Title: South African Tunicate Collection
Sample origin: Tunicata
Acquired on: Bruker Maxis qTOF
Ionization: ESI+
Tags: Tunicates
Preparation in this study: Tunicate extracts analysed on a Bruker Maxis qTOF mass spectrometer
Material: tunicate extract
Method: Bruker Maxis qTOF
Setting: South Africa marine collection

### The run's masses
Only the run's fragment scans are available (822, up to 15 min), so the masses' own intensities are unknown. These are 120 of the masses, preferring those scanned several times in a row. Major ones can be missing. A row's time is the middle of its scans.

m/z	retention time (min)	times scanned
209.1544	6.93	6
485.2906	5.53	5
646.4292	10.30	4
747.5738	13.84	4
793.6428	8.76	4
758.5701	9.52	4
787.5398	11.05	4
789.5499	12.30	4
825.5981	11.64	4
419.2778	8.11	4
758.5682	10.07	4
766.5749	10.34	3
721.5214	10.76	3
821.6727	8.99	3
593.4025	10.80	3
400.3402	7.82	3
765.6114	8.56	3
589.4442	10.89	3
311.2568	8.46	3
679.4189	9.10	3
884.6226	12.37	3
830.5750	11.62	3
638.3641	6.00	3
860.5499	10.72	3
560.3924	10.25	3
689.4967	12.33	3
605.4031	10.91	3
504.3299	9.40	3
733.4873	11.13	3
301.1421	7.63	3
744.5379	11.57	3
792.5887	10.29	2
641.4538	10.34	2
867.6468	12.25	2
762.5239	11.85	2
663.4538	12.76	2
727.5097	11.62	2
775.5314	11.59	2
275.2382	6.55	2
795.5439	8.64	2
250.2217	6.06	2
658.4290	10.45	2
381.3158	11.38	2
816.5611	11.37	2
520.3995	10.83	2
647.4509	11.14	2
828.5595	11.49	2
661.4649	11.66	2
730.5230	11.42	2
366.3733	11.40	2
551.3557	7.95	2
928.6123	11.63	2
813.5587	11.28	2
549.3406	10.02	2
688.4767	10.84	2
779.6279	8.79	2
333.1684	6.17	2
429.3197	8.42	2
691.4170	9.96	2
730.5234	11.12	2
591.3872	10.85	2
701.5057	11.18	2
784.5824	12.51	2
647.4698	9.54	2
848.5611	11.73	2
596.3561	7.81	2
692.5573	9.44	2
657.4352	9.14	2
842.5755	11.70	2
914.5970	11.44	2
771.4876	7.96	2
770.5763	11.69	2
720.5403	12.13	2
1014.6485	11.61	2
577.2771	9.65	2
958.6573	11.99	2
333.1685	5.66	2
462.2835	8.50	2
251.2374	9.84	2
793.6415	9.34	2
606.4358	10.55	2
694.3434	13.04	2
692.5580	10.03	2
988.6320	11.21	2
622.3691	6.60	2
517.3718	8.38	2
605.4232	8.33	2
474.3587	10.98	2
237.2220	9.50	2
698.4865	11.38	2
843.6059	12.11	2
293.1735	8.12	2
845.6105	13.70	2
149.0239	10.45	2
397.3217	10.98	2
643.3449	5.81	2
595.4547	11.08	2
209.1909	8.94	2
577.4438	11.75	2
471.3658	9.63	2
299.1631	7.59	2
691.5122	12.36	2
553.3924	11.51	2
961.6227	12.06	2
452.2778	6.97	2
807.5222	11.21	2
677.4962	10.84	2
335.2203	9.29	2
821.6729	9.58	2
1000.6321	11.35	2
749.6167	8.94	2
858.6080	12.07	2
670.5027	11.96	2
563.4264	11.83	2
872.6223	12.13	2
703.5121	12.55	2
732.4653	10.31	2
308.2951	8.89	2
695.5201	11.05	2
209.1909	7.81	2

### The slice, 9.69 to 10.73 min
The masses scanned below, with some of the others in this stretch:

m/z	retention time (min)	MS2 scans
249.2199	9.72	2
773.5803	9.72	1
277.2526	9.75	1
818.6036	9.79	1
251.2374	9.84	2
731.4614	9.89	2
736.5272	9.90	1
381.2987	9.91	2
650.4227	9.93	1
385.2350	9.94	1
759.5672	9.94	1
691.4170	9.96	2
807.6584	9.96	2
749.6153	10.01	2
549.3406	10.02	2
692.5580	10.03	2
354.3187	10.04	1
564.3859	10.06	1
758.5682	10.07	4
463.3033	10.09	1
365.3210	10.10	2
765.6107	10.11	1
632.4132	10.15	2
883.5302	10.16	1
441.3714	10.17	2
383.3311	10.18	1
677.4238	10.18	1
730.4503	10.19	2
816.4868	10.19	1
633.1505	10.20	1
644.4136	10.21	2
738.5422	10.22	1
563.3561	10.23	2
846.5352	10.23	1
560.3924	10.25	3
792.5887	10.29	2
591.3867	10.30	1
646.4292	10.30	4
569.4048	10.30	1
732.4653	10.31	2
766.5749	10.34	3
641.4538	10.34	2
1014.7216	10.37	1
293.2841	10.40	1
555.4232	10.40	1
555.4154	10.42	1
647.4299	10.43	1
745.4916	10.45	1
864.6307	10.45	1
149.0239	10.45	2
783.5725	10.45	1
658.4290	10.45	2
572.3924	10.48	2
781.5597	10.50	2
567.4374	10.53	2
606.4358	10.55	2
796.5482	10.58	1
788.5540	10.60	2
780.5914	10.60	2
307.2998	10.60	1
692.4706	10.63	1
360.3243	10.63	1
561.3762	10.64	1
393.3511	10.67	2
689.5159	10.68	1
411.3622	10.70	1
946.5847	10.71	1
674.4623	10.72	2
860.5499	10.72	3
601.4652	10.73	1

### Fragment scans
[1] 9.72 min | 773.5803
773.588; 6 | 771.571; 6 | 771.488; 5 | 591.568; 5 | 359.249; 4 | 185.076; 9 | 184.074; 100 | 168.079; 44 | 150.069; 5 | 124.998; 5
C42H82N2O8P+; most likely C42H78NO8P as [M+NH4]+. No structure assigned. Confidence 0.75. Class: Glycerophospholipids.
Peak assignments: 124.998 = C4HN2O3+; 168.079 = C5H15NO3P+; 184.074 = C5H15NO4P+; 773.588 = C42H82N2O8P+ precursor

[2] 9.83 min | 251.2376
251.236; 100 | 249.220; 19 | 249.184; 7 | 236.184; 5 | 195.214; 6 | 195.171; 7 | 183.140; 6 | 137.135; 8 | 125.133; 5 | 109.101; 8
Tentative composition C17H31O+.

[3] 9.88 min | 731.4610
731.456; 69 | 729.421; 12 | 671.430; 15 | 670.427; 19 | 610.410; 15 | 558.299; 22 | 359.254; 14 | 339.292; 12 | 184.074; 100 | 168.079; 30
A weak lead: PS 31:4, C37H64NO10P, [M+NH4]+. Confidence 0.58.
Peak assignments: 168.079 = C5H15NO3P+; 184.074 = C5H15NO4P+; 359.254 = C18H35N2O5+; 610.410 = C30H61NO9P+; 671.430 = C36H64O9P+; 731.456 = C37H68N2O10P+ precursor

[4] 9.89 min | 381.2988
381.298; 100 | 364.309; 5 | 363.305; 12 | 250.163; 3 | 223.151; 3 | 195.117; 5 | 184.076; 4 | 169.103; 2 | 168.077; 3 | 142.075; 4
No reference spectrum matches. No confident formula.

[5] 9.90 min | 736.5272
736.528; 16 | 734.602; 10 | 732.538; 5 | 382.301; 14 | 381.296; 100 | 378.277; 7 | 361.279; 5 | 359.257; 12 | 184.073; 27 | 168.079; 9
Ion formula C42H75NO7P+; adduct and structure open.

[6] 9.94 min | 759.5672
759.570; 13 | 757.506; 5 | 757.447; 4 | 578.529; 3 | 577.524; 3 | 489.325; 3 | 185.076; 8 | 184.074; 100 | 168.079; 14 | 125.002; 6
A weak lead: PC 34:2, C42H80NO8P, [M+H]+. What was isolated is the M+1 isotope of that ion. Confidence 0.52.

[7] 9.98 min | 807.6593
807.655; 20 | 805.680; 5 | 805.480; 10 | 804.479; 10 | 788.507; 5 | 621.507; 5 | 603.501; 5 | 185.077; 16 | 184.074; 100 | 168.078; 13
Tentative composition C44H92N2O8P+. Confidence 0.75. Class: Glycerophospholipids.
Peak assignments: 168.078 = C5H15NO3P+; 184.074 = C5H15NO4P+; 807.655 = C44H92N2O8P+ precursor

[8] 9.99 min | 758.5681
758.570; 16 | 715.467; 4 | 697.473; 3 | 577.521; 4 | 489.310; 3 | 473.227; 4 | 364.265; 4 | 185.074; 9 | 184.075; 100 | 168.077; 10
PC 34:2, C42H80NO8P, [M+H]+; phosphatidylcholine by its class-specific fragments. Only the total of carbons and double bonds is known.
Peak assignments: 577.521 = C37H69O4+; 758.570 = C42H81NO8P+ precursor

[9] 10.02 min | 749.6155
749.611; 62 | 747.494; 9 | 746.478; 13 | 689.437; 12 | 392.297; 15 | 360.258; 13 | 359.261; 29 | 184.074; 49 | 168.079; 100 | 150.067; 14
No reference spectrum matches. Candidate ion formulas, none certain: C41H86N2O7P+, score 0.11.

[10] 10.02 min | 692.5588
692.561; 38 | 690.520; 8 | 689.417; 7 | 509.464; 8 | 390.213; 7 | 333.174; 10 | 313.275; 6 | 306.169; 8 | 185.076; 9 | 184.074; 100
Level 3: PC O-30:0 | C38H78NO7P | [M+H]+.
Peak assignments: 184.074 = C5H15NO4P+; 313.275 = C19H37O3+; 692.561 = C38H79NO7P+ precursor

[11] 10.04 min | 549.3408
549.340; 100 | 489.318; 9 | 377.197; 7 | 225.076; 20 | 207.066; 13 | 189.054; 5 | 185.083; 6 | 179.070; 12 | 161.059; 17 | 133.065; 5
Tentative composition C29H50NaO8+. Confidence 0.63.
Peak assignments: 133.065 = C9H9O+; 161.059 = C10H9O2+; 179.070 = C10H11O3+; 189.054 = C11H9O3+; 207.066 = C11H11O4+; 377.197 = C19H30NaO6+; 489.318 = C27H46NaO6+; 549.340 = C29H50NaO8+ precursor

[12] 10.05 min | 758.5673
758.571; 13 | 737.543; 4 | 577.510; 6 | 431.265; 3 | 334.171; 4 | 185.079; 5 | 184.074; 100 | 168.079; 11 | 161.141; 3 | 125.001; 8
Lipid: PC 34:2 (C42H80NO8P, [M+H]+).
Peak assignments: 125.001 = C2H6O4P+; 168.079 = C5H15NO3P+; 184.074 = C5H15NO4P+; 758.571 = C42H81NO8P+ precursor

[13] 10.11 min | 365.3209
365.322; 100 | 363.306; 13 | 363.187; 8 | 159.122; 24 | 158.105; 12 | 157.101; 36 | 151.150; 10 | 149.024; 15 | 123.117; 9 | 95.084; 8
Ion formula C27H41+; adduct and structure open. This ion alone may not settle the call.

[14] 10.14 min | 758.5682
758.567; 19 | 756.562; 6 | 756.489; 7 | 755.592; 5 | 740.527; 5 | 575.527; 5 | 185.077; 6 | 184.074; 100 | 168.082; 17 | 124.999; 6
Probably PC 34:2, C42H80NO8P, as [M+H]+. Confidence 0.82.
Peak assignments: 168.082 = C12H10N+; 184.074 = C5H15NO4P+; 758.567 = C42H81NO8P+ precursor

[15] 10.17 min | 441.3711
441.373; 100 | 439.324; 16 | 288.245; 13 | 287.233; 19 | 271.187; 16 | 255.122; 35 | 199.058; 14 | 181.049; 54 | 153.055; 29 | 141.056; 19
Tentative composition C30H49O2+. This scan alone may not settle the call. Much of the strong signal is not assigned to this ion.

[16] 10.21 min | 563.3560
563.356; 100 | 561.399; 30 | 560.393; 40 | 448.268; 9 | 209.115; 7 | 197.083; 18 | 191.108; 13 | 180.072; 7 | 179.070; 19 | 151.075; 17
Tentative composition C30H52NaO8+. This scan alone may not settle the call.

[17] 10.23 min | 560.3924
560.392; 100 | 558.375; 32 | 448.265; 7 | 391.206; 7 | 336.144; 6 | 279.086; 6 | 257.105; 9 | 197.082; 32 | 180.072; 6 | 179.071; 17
Tentative composition C31H55NNaO6+. Confidence 0.59.
Peak assignments: 179.071 = C10H11O3+; 197.082 = C10H13O4+; 336.144 = C15H23NNaO6+; 448.265 = C23H39NNaO6+; 560.392 = C31H55NNaO6+ precursor

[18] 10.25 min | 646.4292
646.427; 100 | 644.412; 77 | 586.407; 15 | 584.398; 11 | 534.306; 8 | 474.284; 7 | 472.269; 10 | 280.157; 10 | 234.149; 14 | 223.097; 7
Tentative composition C35H61NNaO8+. This scan alone may not settle the call.

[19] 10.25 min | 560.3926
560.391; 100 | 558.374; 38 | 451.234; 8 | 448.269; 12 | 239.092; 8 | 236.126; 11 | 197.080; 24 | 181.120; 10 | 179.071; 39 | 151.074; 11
Tentative composition C31H55NNaO6+. Confidence 0.59.
Peak assignments: 179.071 = C10H11O3+; 181.120 = C9H18NaO2+; 236.126 = C11H19NNaO3+; 239.092 = C12H15O5+; 448.269 = C23H39NNaO6+; 560.391 = C31H55NNaO6+ precursor

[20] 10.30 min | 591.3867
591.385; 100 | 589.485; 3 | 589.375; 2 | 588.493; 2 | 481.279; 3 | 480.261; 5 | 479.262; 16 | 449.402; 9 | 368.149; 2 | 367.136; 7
Tentative composition C34H55O8+.

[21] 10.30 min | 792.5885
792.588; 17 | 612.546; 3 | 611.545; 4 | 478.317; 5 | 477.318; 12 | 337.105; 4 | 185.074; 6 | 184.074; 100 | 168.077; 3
Level 3: PC O-38:6 | C46H82NO7P | [M+H]+. Only the total of carbons and double bonds is known.
Peak assignments: 184.074 = C5H15NO4P+; 792.588 = C46H83NO7P+ precursor

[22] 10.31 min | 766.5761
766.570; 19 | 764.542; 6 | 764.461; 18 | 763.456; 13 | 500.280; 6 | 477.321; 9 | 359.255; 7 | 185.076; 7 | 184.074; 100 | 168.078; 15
Lipid: PC O-36:5 (C44H80NO7P, [M+H]+).
Peak assignments: 168.078 = C5H15NO3P+; 184.074 = C5H15NO4P+; 500.280 = C25H43NO7P+; 766.570 = C44H81NO7P+ precursor

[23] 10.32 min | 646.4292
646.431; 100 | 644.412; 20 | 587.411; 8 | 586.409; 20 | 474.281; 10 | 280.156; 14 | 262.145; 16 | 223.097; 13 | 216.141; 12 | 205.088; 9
Tentative composition C35H61NNaO8+. Confidence 0.69.
Peak assignments: 205.088 = C12H13O3+; 223.097 = C12H15O4+; 262.145 = C15H20NO3+; 280.156 = C15H22NO4+; 474.281 = C25H41NNaO6+; 586.409 = C33H57NNaO6+; 646.431 = C35H61NNaO8+ precursor

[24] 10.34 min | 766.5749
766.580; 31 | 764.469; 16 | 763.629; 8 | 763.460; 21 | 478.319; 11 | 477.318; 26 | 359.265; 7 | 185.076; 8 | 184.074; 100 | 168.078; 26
[M+H]+ of PC O-36:5, C44H80NO7P (rule-based lipid annotation).
Peak assignments: 168.078 = C5H15NO3P+; 184.074 = C5H15NO4P+; 766.580 = C44H81NO7P+ precursor

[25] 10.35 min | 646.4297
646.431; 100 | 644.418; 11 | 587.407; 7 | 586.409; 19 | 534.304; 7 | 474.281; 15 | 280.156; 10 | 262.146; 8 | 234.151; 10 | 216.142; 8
C35H61NNaO8+; most likely C35H61NO8 as [M+Na]+. No structure assigned. Confidence 0.70.
Peak assignments: 234.151 = C14H20NO2+; 262.146 = C15H20NO3+; 280.156 = C15H22NO4+; 474.281 = C25H41NNaO6+; 534.304 = C27H45NNaO8+; 586.409 = C33H57NNaO6+; 646.431 = C35H61NNaO8+ precursor

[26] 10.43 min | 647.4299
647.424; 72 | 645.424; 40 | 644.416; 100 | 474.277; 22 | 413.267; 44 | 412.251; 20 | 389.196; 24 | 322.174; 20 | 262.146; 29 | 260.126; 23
Tentative composition C35H61NNaO8+. What was isolated is the M+1 isotope of that ion. Confidence 0.69.

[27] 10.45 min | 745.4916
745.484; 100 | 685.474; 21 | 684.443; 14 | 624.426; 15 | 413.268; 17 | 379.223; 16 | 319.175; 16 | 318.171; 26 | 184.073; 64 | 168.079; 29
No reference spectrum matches. No confident formula. Neutral losses: C2H4O2 to 685.474.

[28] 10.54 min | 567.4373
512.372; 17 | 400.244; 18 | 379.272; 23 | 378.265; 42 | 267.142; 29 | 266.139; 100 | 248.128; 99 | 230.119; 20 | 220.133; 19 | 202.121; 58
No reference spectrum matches. Candidate ion formulas, none certain: C32H59N2O6+, score 0.25.

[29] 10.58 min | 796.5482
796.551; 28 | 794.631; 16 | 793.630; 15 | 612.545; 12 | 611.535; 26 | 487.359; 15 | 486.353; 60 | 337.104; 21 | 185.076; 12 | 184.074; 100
C44H79NO9P+; most likely C44H78NO9P as [M+H]+. No structure assigned. Confidence 0.75. Class: Glycerophospholipids.
Peak assignments: 184.074 = C5H15NO4P+; 612.545 = C37H75NO3P+; 796.551 = C44H79NO9P+ precursor

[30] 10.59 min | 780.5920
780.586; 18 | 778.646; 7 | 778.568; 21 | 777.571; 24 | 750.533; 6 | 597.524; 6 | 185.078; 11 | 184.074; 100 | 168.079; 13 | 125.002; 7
Tentative composition C45H83NO7P+. Confidence 0.84. Class: Glycerophospholipids.
Peak assignments: 168.079 = C5H15NO3P+; 184.074 = C5H15NO4P+; 597.524 = C40H69O3+; 780.586 = C45H83NO7P+ precursor

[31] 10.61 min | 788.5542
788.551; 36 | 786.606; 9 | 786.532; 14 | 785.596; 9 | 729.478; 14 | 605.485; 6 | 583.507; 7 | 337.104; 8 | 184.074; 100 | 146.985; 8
Ion formula C44H80NNaO7P+; adduct and structure open. Confidence 0.95. Class: Glycerophospholipids. This ion alone may not settle the call.
Peak assignments: 146.985 = C4H4O4P+; 788.551 = C44H80NNaO7P+ precursor

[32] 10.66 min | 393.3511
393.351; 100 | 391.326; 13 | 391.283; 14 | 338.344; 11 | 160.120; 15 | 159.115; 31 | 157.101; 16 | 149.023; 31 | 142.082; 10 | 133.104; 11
Tentative composition C29H45+. This ion alone may not settle the call.

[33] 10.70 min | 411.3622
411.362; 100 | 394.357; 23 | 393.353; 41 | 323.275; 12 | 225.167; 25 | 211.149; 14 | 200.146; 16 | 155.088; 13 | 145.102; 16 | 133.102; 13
Ion formula C29H47O+; adduct and structure open.

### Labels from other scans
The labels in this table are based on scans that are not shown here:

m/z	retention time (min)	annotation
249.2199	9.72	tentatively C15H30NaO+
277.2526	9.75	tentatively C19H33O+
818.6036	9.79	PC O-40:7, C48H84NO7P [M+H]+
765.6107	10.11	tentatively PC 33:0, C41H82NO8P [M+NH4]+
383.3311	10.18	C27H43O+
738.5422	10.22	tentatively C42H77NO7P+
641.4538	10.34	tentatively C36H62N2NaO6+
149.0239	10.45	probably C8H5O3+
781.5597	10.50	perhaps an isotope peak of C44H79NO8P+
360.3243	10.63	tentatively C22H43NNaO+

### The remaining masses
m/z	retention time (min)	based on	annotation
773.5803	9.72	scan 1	probably C42H78NO8P [M+NH4]+
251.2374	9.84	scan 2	tentatively C17H31O+
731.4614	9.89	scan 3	tentatively PS 31:4, C37H64NO10P [M+NH4]+
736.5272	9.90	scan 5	probably C42H75NO7P+
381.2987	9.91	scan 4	unknown
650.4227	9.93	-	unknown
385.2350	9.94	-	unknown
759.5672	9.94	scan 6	perhaps an isotope peak of C42H81NO8P+
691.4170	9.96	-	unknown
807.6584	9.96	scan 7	tentatively C44H92N2O8P+
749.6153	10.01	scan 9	unknown
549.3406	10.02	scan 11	tentatively C29H50NaO8+
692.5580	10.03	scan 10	PC O-30:0, C38H78NO7P [M+H]+
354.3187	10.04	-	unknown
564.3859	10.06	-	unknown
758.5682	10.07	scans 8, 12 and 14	PC 34:2, C42H80NO8P [M+H]+
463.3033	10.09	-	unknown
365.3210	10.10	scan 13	probably C27H41+
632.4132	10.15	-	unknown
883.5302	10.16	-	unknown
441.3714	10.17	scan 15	tentatively C30H49O2+ (the spectrum may be mixed)
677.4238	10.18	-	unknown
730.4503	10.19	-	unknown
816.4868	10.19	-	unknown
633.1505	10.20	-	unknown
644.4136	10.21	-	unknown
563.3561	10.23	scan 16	tentatively C30H52NaO8+
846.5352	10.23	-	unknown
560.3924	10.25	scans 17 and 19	tentatively C31H55NNaO6+
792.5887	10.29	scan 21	PC O-38:6, C46H82NO7P [M+H]+
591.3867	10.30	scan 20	tentatively C34H55O8+
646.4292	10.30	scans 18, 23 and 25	probably C35H61NO8 [M+Na]+
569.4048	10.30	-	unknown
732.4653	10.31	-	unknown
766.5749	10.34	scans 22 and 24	PC O-36:5, C44H80NO7P [M+H]+
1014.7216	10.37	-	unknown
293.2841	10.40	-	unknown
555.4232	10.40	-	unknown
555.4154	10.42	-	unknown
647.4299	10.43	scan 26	perhaps an isotope peak of C35H61NNaO8+
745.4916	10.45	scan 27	unknown
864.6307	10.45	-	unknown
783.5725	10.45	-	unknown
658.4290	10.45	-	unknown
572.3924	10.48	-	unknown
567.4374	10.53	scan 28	unknown
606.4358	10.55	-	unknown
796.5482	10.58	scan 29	probably C44H78NO9P [M+H]+
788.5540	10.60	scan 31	probably C44H80NNaO7P+
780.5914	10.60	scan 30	tentatively C45H83NO7P+
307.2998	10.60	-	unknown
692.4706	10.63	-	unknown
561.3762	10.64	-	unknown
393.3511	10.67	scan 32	tentatively C29H45+
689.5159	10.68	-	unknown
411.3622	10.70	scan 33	probably C29H47O+
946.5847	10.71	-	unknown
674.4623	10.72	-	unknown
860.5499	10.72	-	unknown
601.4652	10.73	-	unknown